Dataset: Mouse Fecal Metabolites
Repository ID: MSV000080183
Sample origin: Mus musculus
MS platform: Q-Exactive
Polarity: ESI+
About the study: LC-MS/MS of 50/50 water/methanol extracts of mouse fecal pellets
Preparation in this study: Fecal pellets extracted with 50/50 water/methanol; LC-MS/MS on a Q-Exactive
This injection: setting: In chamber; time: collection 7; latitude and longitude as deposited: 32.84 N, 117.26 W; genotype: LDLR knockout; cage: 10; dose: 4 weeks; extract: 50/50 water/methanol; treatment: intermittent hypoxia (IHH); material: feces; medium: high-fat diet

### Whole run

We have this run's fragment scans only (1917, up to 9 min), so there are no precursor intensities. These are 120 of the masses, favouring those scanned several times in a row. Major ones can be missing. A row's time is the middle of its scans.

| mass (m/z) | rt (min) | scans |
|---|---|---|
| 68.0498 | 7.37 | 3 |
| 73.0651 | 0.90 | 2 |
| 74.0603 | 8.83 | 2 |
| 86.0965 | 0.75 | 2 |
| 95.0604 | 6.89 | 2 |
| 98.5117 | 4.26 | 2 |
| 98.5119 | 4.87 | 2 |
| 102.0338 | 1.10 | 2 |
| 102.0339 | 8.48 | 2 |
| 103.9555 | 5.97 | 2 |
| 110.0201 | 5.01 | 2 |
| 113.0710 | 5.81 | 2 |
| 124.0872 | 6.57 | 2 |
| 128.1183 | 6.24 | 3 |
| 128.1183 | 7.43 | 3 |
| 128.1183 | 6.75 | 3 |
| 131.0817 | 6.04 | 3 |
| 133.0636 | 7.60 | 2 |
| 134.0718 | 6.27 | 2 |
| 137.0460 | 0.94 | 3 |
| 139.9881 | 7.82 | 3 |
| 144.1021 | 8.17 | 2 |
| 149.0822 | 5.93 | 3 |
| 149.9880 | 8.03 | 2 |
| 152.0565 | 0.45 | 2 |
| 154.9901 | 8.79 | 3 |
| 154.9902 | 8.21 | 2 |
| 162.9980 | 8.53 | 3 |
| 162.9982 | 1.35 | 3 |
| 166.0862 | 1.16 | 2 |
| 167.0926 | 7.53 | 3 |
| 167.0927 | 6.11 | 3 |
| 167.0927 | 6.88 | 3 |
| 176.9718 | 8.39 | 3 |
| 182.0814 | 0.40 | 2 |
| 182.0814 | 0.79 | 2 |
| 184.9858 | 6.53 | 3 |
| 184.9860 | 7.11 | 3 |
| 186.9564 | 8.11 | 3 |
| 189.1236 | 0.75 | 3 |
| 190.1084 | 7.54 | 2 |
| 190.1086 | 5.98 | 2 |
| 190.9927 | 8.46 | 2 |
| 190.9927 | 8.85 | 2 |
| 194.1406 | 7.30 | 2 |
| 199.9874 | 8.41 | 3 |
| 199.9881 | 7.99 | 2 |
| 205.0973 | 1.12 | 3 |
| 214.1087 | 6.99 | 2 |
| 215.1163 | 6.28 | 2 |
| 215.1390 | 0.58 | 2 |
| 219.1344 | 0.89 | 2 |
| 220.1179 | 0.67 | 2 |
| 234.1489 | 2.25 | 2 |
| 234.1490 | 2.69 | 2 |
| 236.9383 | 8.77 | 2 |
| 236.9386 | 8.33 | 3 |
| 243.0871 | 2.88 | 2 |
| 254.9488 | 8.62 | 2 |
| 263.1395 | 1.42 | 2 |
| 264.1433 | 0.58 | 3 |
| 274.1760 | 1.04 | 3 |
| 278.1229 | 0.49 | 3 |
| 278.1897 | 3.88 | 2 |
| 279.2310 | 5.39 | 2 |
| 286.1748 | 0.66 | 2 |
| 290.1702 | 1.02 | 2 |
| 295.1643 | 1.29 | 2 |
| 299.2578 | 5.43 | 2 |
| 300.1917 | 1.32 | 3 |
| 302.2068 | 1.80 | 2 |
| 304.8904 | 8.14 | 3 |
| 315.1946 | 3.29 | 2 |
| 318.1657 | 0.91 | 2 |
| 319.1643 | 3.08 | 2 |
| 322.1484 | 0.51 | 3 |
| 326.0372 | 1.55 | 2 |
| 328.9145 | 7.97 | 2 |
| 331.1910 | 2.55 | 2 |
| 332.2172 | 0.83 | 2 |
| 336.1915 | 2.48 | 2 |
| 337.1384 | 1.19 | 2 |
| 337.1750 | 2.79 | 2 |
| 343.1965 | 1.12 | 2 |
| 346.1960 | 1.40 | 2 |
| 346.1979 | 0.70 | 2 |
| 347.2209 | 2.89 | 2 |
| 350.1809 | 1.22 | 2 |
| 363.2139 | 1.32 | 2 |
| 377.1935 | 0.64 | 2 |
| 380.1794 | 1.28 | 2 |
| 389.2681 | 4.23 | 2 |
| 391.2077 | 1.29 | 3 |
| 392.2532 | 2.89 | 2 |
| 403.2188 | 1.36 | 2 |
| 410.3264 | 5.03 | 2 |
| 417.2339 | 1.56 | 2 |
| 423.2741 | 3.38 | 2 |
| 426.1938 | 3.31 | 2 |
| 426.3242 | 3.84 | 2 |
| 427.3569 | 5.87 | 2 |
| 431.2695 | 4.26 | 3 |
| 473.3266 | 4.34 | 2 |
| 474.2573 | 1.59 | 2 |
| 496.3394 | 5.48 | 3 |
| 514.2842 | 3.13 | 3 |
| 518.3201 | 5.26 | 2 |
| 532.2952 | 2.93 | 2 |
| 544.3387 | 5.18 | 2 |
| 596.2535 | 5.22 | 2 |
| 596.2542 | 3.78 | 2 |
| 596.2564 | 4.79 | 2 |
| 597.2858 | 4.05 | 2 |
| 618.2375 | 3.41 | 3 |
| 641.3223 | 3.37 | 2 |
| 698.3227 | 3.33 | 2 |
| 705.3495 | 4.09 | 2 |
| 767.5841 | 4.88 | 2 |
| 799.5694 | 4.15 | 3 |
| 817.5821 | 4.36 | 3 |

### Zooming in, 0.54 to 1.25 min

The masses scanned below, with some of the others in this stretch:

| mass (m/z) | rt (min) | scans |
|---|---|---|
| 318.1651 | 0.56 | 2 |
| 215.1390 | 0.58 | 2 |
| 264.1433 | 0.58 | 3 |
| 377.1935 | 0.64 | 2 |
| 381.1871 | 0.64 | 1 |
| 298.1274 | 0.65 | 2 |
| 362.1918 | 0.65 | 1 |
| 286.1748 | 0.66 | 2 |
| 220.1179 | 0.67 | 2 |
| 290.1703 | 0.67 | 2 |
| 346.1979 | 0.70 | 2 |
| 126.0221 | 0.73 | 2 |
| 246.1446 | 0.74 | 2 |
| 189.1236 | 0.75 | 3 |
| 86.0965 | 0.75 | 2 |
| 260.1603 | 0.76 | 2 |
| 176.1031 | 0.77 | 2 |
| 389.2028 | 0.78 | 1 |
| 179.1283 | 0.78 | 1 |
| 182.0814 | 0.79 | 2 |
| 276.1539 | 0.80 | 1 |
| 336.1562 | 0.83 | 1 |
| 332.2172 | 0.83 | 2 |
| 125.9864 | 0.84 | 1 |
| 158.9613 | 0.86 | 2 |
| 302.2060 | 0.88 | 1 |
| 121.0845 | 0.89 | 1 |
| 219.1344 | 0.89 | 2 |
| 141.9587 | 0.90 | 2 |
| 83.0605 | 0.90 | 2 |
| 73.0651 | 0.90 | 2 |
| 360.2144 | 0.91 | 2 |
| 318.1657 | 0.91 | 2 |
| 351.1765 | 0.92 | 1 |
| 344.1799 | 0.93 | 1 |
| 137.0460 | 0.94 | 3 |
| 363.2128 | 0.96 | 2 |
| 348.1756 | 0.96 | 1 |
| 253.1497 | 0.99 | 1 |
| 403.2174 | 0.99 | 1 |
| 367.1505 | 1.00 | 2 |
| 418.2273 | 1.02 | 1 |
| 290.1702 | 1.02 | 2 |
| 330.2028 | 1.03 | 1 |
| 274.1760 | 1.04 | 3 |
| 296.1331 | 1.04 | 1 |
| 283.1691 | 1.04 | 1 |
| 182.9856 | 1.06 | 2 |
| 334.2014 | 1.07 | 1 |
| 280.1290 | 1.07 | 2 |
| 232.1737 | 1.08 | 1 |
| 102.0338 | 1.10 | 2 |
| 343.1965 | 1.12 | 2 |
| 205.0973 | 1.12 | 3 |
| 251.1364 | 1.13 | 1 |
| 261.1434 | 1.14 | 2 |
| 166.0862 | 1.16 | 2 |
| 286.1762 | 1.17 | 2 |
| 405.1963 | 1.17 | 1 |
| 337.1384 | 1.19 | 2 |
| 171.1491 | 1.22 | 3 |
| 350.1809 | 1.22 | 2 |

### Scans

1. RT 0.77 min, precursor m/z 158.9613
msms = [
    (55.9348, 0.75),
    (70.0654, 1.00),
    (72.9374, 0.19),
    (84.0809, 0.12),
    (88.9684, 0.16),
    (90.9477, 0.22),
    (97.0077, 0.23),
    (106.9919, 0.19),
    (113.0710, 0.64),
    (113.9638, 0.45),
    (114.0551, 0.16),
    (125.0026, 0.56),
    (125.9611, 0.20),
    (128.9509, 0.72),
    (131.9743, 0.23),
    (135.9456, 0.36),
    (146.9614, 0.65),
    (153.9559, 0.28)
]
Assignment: Likely salt cluster ion. A better scan would help confirm this. (p = 0.95)

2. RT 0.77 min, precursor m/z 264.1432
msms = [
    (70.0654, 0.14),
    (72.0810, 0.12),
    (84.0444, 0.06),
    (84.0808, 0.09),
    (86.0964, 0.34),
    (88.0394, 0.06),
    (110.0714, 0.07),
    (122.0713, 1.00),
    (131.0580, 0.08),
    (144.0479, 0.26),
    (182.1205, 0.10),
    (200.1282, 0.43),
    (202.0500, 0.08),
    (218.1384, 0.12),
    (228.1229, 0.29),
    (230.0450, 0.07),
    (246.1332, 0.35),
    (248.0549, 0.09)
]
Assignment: Ion formula probably C11H22NO6+. (p = 0.89).
Assigned peaks: 70.0654 C4H8N+ (C7H14O6 lost); 72.0810 C4H10N+ (C7H12O6 lost); 84.0444 C4H6NO+ (C7H16O5 lost); 84.0808 C5H10N+ (C6H12O6 lost); 86.0964 C5H12N+ (C6H10O6 lost); 88.0394 C3H6NO2+ (C8H16O4 lost); 200.1282 C10H18NO3+ (CH2O2 + H2O lost); 218.1384 C10H20NO4+ (CH2O2 lost); 228.1229 C11H18NO4+ (2 H2O lost); 246.1332 C11H20NO5+ (H2O lost)

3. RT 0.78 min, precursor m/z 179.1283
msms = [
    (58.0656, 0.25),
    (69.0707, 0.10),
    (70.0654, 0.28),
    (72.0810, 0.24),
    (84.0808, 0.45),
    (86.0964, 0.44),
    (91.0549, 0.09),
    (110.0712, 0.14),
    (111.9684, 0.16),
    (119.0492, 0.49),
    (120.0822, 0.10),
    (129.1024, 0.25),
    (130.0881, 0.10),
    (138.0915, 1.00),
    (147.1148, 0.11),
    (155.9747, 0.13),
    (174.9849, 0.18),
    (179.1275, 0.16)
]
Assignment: By mass alone: 86.0964 C5H12N+, 84.0808 C5H10N+, 72.0810 C4H10N+, 70.0654 C4H8N+, 58.0656 C3H8N+. Formula candidates: C9H15N4+, score 0.32.

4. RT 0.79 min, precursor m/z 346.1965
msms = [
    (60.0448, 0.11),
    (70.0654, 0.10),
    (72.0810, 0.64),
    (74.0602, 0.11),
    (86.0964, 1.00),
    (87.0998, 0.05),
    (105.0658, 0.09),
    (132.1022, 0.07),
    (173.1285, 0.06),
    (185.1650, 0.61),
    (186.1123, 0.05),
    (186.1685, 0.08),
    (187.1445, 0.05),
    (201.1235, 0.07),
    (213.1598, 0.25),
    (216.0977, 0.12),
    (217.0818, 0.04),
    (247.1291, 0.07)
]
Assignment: Ion C15H28N3O6+, likely [M+H]+ of C15H27N3O6; structure open. (p = 0.99). Class: Polypeptides.
Candidates for C15H27N3O6 [M+H]+, with the chance of each: Val-Leu-Asp, CC(C)CC(NC(=O)C(N)C(C)C)C(=O)NC(CC(=O)O)C(=O)O, p=11%; Val-Ile-Asp, CCC(C)C(NC(=O)C(N)C(C)C)C(=O)NC(CC(=O)O)C(=O)O, p=5%; Leu-Val-Asp, CC(C)CC(N)C(=O)NC(C(=O)NC(CC(=O)O)C(=O)O)C(C)C, p=3%; not listed, p=81%
Assigned peaks: 60.0448 C2H6NO+; 70.0654 C4H8N+; 72.0810 C4H10N+; 74.0602 C3H8NO+; 86.0964 C5H12N+; 105.0658 C3H9N2O2+; 132.1022 C6H14NO2+; 173.1285 C8H17N2O2+ (C7H11NO4 lost); 185.1650 C10H21N2O+ (C5H7NO5 lost); 186.1123 C9H16NO3+ (C6H12N2O3 lost); 187.1445 C9H19N2O2+ (C6H9NO4 lost); 201.1235 C9H17N2O3+ (C6H11NO3 lost); 213.1598 C11H21N2O2+ (C4H7NO4 lost); 216.0977 C8H14N3O4+ (C7H14O2 lost); 217.0818 C8H13N2O5+ (C7H15NO lost); 247.1291 C10H19N2O5+ (C5H9NO lost)

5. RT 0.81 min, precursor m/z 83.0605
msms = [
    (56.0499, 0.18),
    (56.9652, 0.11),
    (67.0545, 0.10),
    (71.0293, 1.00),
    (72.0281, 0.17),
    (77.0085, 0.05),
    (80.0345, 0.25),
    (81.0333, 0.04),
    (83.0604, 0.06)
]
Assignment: Ion formula C4H7N2+; adduct and structure open. May be an in-source fragment. Some main peaks are unassigned, so the spectrum may be mixed.

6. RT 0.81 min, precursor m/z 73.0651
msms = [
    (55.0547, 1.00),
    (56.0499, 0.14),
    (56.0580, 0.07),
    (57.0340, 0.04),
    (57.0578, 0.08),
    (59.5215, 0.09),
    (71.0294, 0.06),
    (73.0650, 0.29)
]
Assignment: Ion C4H9O+, likely [M+H]+ of C4H8O; structure open. (p = 0.99). Class: Organooxygen compounds.
Candidates for C4H8O [M+H]+, with the chance of each: 2-methylpropanal, CC(C)C=O, p=39%; Butanone, CCC(C)=O, p=11%; not listed, p=50%
Assigned peaks: 55.0547 C4H7+ (H2O lost); 57.0340 C3H5O+ (CH4 lost); 73.0650 precursor

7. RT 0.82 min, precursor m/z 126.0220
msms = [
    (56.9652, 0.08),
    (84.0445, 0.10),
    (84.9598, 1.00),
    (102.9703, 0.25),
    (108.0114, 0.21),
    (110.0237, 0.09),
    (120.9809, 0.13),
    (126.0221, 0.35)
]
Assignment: Ion formula C2H8NO3S+; adduct and structure open. Some main peaks are unassigned, so the spectrum may be mixed.

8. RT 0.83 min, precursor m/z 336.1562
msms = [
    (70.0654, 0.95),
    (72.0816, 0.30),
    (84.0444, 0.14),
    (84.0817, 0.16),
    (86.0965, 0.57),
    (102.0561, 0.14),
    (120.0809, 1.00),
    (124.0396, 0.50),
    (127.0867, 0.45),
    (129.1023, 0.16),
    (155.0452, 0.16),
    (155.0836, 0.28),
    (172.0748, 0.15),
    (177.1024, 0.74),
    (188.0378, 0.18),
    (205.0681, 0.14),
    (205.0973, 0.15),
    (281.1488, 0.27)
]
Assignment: Ion formula probably C14H23N3NaO5+. This ion alone may not settle the call. (p = 0.60).
Assigned peaks: 70.0654 C4H8N+; 72.0816 C4H10N+; 84.0444 C4H6NO+; 84.0817 C5H10N+; 86.0965 C5H12N+; 102.0561 C4H8NO2+; 120.0809 C8H10N+; 124.0396 C6H6NO2+; 127.0867 C6H11N2O+; 129.1023 C6H13N2O+; 155.0452 C6H7N2O3+ (C8H16NNaO2 lost); 177.1024 C10H13N2O+ (C4H10NNaO4 lost); 205.0973 C11H13N2O2+

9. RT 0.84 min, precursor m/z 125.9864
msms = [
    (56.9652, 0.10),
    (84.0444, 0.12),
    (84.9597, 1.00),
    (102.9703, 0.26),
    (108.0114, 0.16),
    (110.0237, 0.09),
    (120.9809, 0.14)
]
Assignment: Reads as calcium adduct ion (CaC3H4NO2+). (p = 0.65)

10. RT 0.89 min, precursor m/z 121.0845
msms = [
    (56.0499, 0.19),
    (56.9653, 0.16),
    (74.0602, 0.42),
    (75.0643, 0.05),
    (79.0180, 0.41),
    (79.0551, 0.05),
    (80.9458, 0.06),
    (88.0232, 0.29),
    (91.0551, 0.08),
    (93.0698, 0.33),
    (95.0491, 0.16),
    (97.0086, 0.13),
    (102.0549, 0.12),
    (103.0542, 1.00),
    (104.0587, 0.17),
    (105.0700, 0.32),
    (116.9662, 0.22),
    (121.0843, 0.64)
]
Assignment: By mass alone: 74.0602 C3H8NO+.

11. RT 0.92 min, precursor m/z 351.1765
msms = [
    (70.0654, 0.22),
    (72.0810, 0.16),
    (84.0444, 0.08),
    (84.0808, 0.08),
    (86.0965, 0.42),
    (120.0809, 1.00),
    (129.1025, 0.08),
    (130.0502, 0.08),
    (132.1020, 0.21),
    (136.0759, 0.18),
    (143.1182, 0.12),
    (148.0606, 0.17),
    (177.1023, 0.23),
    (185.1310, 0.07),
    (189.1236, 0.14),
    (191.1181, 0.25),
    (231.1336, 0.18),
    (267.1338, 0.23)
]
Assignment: Ion C14H27N2O8+, likely [M+H]+ of C14H26N2O8; structure open. (p = 0.72).
Assigned peaks: 70.0654 C4H8N+; 72.0810 C4H10N+; 84.0444 C4H6NO+; 84.0808 C5H10N+; 86.0965 C5H12N+; 120.0809 C8H10N+; 129.1025 C6H13N2O+; 130.0502 C5H8NO3+; 132.1020 C6H14NO2+; 136.0759 C8H10NO+; 143.1182 C7H15N2O+; 148.0606 C5H10NO4+; 177.1023 C10H13N2O+; 189.1236 C8H17N2O3+ (C6H10O5 lost); 191.1181 C11H15N2O+; 231.1336 C10H19N2O4+ (C4H8O4 lost); 267.1338 C13H19N2O4+

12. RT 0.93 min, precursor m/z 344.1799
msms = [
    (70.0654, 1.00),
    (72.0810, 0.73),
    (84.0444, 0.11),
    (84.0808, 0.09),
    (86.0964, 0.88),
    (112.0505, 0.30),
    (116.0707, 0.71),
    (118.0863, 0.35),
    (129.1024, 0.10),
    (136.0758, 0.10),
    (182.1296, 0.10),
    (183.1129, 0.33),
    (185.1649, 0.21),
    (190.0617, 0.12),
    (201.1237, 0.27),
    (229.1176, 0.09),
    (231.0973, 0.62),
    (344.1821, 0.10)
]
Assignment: [M+H]+ of C15H25N3O6; a weak lead is Leu-Asp-Pro, CC(C)CC(N)C(=O)NC(CC(=O)O)C(=O)N1CCCC1C(=O)O or something close to it. (p = 0.52).
Candidates for C15H25N3O6 [M+H]+, with the chance of each: Leu-Asp-Pro, CC(C)CC(N)C(=O)NC(CC(=O)O)C(=O)N1CCCC1C(=O)O, p=18%; Ile-Asp-Pro, CCC(C)C(N)C(=O)NC(CC(=O)O)C(=O)N1CCCC1C(=O)O, p=8%; not listed, p=74%
Assigned peaks: 70.0654 C4H8N+; 72.0810 C4H10N+; 84.0444 C4H6NO+; 84.0808 C5H10N+; 86.0964 C5H12N+; 112.0505 C4H6N3O+; 116.0707 C5H10NO2+; 118.0863 C5H12NO2+; 129.1024 C6H13N2O+; 136.0758 C8H10NO+; 182.1296 C9H16N3O+ (C6H10O5 lost); 183.1129 C9H15N2O2+ (C6H11NO4 lost); 185.1649 C10H21N2O+ (C5H5NO5 lost); 201.1237 C9H17N2O3+ (C6H9NO3 lost); 229.1176 C10H17N2O4+ (C5H9NO2 lost); 231.0973 C9H15N2O5+ (C6H11NO lost); 344.1821 precursor

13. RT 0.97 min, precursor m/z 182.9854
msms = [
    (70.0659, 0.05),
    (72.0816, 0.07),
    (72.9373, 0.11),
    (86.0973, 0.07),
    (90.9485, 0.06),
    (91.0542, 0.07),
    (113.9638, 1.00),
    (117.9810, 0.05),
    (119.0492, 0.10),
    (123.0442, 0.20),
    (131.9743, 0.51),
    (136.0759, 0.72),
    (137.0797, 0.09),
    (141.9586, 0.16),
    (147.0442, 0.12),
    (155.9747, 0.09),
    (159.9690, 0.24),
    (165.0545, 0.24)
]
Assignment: Reads as iron adduct ion (FeC5H7N2O2+). (p = 0.77)

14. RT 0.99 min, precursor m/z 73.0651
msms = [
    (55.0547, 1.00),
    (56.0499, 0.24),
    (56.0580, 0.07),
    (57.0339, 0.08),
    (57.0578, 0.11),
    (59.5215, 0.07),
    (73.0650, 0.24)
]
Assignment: Ion formula C4H9O+; adduct and structure open. (p = 0.99). Class: Organooxygen compounds. May be an in-source fragment.
Assigned peaks: 55.0547 C4H7+ (H2O lost); 57.0339 C3H5O+ (CH4 lost); 73.0650 precursor

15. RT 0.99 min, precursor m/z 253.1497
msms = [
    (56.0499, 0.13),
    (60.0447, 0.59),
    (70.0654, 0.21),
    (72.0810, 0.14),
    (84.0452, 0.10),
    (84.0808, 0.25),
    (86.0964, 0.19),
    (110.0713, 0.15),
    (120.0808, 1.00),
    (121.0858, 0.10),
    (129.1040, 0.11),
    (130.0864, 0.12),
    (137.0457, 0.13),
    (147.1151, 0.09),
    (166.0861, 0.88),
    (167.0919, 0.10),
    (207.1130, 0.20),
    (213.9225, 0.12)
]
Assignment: Ion formula probably C11H22N2NaO3+. A better scan would help confirm this. (p = 0.64).
Assigned peaks: 56.0499 C3H6N+ (C8H16NNaO3 lost); 60.0447 C2H6NO+ (C9H16NNaO2 lost); 70.0654 C4H8N+ (C7H14NNaO3 lost); 72.0810 C4H10N+ (C7H12NNaO3 lost); 84.0452 C4H6NO+ (C7H16NNaO2 lost); 84.0808 C5H10N+ (C6H12NNaO3 lost); 86.0964 C5H12N+ (C6H10NNaO3 lost); 120.0808 C8H10N+; 130.0864 C6H12NO2+ (C5H10NNaO lost); 166.0861 C9H12NO2+

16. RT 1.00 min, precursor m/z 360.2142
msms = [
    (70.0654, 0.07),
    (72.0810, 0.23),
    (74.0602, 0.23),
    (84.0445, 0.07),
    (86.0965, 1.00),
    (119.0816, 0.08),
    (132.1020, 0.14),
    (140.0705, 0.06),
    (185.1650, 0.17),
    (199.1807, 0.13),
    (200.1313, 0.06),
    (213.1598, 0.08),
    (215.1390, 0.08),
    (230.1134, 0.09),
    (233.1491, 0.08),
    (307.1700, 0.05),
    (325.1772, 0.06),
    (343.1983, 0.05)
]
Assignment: [M+H]+ of C16H29N3O6; a weak lead is Leu-Asp-Ile, CCC(C)C(NC(=O)C(CC(=O)O)NC(=O)C(N)CC(C)C)C(=O)O or something close to it. (p = 0.51).
Assigned peaks: 70.0654 C4H8N+; 72.0810 C4H10N+; 74.0602 C3H8NO+; 84.0445 C4H6NO+; 86.0965 C5H12N+; 119.0816 C4H11N2O2+; 132.1020 C6H14NO2+; 140.0705 C7H10NO2+; 185.1650 C10H21N2O+ (C6H9NO5 lost); 199.1807 C11H23N2O+ (C5H7NO5 lost); 213.1598 C11H21N2O2+ (C5H9NO4 lost); 215.1390 C10H19N2O3+ (C6H11NO3 lost); 230.1134 C9H16N3O4+ (C7H14O2 lost); 233.1491 C10H21N2O4+ (C6H9NO2 lost); 325.1772 C16H25N2O5+ (H2O + NH3 lost)

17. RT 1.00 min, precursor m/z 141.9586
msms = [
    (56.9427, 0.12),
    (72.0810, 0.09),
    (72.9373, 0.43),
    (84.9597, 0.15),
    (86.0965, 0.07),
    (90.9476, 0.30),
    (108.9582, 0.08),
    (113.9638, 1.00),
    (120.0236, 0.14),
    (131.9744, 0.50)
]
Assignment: Likely inorganic or metal-containing ion. (p = 0.80)

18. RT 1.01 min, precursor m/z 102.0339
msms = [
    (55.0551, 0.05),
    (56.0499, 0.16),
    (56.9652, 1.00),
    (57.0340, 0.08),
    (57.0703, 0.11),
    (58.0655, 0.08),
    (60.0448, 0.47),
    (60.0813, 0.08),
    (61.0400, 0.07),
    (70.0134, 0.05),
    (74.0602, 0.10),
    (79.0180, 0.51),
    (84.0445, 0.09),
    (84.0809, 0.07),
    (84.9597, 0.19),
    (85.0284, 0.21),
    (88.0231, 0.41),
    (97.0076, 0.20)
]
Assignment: No annotation.

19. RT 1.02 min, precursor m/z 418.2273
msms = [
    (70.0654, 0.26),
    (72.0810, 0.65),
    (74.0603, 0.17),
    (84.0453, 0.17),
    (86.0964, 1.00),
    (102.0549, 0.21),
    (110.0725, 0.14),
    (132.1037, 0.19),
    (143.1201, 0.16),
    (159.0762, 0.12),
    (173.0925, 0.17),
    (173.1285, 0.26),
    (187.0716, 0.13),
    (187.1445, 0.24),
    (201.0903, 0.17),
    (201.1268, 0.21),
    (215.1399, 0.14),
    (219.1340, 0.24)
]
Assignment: Ion C17H32N5O7+, likely [M+H]+ of C17H31N5O7; structure open. (p = 0.90). Class: Polypeptides. A better scan would help confirm this.
Assigned peaks: 70.0654 C4H8N+; 72.0810 C4H10N+; 74.0603 C3H8NO+; 84.0453 C4H6NO+; 86.0964 C5H12N+; 102.0549 C4H8NO2+; 159.0762 C6H11N2O3+; 173.0925 C7H13N2O3+; 173.1285 C8H17N2O2+; 187.0716 C7H11N2O4+; 187.1445 C9H19N2O2+; 201.0903 C13H13O2+; 201.1268 C14H17O+; 215.1399 C10H19N2O3+; 219.1340 C9H19N2O4+ (C8H13N3O3 lost)

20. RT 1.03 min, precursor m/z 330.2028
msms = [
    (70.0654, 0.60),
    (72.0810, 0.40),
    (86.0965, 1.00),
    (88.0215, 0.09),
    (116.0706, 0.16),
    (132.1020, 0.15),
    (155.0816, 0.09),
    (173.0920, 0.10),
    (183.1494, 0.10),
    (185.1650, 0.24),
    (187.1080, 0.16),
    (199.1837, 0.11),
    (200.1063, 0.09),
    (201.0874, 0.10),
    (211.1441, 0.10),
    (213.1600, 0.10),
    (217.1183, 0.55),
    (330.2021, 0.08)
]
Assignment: Ion C15H28N3O5+, likely [M+H]+ of C15H27N3O5; structure open. (p = 0.83).
Assigned peaks: 70.0654 C4H8N+; 72.0810 C4H10N+; 86.0965 C5H12N+; 116.0706 C5H10NO2+; 132.1020 C6H14NO2+ (C9H14N2O3 lost); 155.0816 C7H11N2O2+ (C8H17NO3 lost); 173.0920 C7H13N2O3+ (C8H15NO2 lost); 183.1494 C10H19N2O+ (C5H9NO4 lost); 185.1650 C10H21N2O+ (C5H7NO4 lost); 187.1080 C8H15N2O3+ (C7H13NO2 lost); 200.1063 C13H14NO+; 201.0874 C8H13N2O4+ (C7H15NO lost); 211.1441 C11H19N2O2+ (C4H9NO3 lost); 213.1600 C11H21N2O2+ (C4H7NO3 lost); 217.1183 C9H17N2O4+ (C6H11NO lost); 330.2021 precursor

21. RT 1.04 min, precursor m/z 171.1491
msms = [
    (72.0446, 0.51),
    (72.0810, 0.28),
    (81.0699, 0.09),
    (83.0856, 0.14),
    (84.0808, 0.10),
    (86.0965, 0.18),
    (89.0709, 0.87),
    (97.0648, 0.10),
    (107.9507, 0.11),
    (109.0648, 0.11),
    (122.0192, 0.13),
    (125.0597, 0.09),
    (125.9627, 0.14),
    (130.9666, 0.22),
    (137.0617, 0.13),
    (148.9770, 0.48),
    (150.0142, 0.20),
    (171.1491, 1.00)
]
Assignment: [M+H]+ of C9H18N2O; best candidate, uncertain: 3-Cyclohexyl-1,1-dimethylurea, CN(C)C(=O)NC1CCCCC1. (p = 0.58).
Candidates for C9H18N2O [M+H]+, with the chance of each: 3-Cyclohexyl-1,1-dimethylurea, CN(C)C(=O)NC1CCCCC1, p=58%; not listed, p=42%
Assigned peaks: 72.0446 C3H6NO+ (C6H13N lost); 72.0810 C4H10N+ (C5H9NO lost); 81.0699 C6H9+ (C3H10N2O lost); 83.0856 C6H11+ (C3H8N2O lost); 84.0808 C5H10N+ (C4H9NO lost); 86.0965 C5H12N+ (C4H7NO lost); 89.0709 C3H9N2O+ (C6H10 lost); 97.0648 C6H9O+ (C3H10N2 lost); 171.1491 precursor

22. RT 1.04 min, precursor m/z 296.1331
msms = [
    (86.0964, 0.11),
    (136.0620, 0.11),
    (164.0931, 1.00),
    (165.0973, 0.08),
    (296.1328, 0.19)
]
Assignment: [M+H]+ of C12H17N5O4; a weak lead is N6,N6-Dimethyladenosine, CN(C)c1ncnc2c1ncn2C1OC(CO)C(O)C1O or something close to it. (p = 0.66). Class: Purine nucleosides.
Assigned peaks: 86.0964 C5H12N+; 136.0620 C5H6N5+ (C7H12O4 lost); 164.0931 C7H10N5+ (C5H8O4 lost); 296.1328 precursor

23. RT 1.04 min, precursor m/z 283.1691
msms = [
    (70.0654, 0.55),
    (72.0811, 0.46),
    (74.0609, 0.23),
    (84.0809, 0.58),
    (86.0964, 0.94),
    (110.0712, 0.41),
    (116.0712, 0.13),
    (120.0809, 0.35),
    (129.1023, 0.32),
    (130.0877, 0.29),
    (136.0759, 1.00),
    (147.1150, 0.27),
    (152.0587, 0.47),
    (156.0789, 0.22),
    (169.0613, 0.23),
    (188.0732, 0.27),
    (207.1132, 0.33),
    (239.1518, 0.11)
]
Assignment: By mass alone: 130.0877 C6H12NO2+, 120.0809 C8H10N+, 86.0964 C5H12N+, 84.0809 C5H10N+, 74.0609 C3H8NO+, 72.0811 C4H10N+, 70.0654 C4H8N+.

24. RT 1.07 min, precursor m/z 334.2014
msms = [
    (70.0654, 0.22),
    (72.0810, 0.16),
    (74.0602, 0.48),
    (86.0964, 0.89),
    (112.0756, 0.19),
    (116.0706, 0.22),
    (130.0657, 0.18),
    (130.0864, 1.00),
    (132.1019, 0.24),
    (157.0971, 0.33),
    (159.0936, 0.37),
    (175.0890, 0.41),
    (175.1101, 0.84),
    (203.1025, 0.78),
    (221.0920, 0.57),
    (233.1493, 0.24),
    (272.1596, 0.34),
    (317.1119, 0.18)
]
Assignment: By mass alone: 130.0657 C9H8N+, 116.0706 C5H10NO2+, 86.0964 C5H12N+, 74.0602 C3H8NO+, 72.0810 C4H10N+, 70.0654 C4H8N+.

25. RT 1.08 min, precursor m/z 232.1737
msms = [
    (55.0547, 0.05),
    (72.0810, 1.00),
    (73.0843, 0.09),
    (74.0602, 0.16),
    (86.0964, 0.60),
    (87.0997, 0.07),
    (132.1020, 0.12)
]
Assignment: [M+H]+ of C11H22N2O3; a weak lead is H-Ile-Val-OH, CCC(C)C(N)C(=O)NC(C(=O)O)C(C)C or something close to it. (p = 0.64) Class: Carboxylic acids and derivatives. The selected precursor is its M+1 isotope peak.

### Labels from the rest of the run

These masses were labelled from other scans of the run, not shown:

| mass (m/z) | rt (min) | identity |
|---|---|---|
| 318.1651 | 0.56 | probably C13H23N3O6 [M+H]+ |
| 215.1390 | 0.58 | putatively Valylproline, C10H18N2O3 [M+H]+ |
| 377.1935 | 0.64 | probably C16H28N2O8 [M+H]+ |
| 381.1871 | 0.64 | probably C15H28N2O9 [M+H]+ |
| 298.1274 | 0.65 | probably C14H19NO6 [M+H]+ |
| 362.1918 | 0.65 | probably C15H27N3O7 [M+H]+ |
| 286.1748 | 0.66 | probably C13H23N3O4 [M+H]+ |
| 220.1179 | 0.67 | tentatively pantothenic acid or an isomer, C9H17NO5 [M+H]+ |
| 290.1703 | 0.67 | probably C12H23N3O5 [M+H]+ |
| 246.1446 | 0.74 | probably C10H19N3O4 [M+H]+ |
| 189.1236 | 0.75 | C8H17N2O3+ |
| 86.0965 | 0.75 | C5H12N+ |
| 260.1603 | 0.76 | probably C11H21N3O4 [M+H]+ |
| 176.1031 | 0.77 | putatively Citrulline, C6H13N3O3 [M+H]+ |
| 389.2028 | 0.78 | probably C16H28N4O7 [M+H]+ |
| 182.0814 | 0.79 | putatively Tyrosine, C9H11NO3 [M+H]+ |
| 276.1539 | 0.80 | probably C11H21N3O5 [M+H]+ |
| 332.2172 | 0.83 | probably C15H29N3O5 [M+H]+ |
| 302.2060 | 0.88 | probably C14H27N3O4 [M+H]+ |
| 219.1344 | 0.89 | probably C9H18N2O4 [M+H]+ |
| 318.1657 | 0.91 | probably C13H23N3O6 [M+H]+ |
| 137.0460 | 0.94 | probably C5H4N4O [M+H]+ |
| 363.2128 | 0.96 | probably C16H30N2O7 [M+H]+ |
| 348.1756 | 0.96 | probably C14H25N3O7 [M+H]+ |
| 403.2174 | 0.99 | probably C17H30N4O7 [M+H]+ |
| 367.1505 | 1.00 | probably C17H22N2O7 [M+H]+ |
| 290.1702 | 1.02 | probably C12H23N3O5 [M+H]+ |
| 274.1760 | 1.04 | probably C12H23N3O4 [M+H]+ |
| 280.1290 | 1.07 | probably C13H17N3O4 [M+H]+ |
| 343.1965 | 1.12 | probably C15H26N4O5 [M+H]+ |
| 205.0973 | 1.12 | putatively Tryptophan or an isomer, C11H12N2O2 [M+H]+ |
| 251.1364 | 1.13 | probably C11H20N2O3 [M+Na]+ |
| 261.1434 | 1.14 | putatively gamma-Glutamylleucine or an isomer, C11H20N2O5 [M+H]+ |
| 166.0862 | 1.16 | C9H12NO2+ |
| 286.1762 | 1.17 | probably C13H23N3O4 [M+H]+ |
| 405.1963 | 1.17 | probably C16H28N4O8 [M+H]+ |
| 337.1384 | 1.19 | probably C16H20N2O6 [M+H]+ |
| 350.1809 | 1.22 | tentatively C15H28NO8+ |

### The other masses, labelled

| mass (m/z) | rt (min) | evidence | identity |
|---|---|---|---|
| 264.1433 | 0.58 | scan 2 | tentatively C11H22NO6+ |
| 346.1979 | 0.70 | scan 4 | probably C15H27N3O6 [M+H]+ |
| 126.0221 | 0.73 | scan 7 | probably C2H8NO3S+ (the spectrum may be mixed) |
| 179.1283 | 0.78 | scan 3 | unassigned |
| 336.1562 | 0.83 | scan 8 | tentatively C14H23N3NaO5+ |
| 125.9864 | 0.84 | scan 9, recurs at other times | probably a calcium adduct ion (perhaps background, or a peak's tail) |
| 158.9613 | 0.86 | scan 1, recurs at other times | probably a salt cluster ion (perhaps background, or a peak's tail) |
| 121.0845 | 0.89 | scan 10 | unassigned |
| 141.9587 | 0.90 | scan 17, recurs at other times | probably an inorganic or metal-containing ion (perhaps background, or a peak's tail) |
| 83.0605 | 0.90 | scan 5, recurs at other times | probably C4H7N2+ (the spectrum may be mixed) (perhaps background, or a peak's tail) |
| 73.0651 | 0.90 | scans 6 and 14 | probably C4H8O [M+H]+ |
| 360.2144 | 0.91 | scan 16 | tentatively Leu-Asp-Ile or an isomer, C16H29N3O6 [M+H]+ |
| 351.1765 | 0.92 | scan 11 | probably C14H26N2O8 [M+H]+ |
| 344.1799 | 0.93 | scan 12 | tentatively Leu-Asp-Pro or an isomer, C15H25N3O6 [M+H]+ |
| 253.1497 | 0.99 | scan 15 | tentatively C11H22N2NaO3+ |
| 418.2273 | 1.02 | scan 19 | probably C17H31N5O7 [M+H]+ |
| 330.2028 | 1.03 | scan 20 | probably C15H27N3O5 [M+H]+ |
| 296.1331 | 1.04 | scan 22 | tentatively N6,N6-Dimethyladenosine or an isomer, C12H17N5O4 [M+H]+ |
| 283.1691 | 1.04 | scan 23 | unassigned |
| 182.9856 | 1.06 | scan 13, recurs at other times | probably an iron adduct ion (perhaps background, or a peak's tail) |
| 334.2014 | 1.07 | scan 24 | unassigned |
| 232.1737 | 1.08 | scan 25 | perhaps an isotope peak of C11H23N2O3+ |
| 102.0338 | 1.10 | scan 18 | unassigned |
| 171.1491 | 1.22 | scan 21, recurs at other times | tentatively 3-Cyclohexyl-1,1-dimethylurea, C9H18N2O [M+H]+ (perhaps background, or a peak's tail) |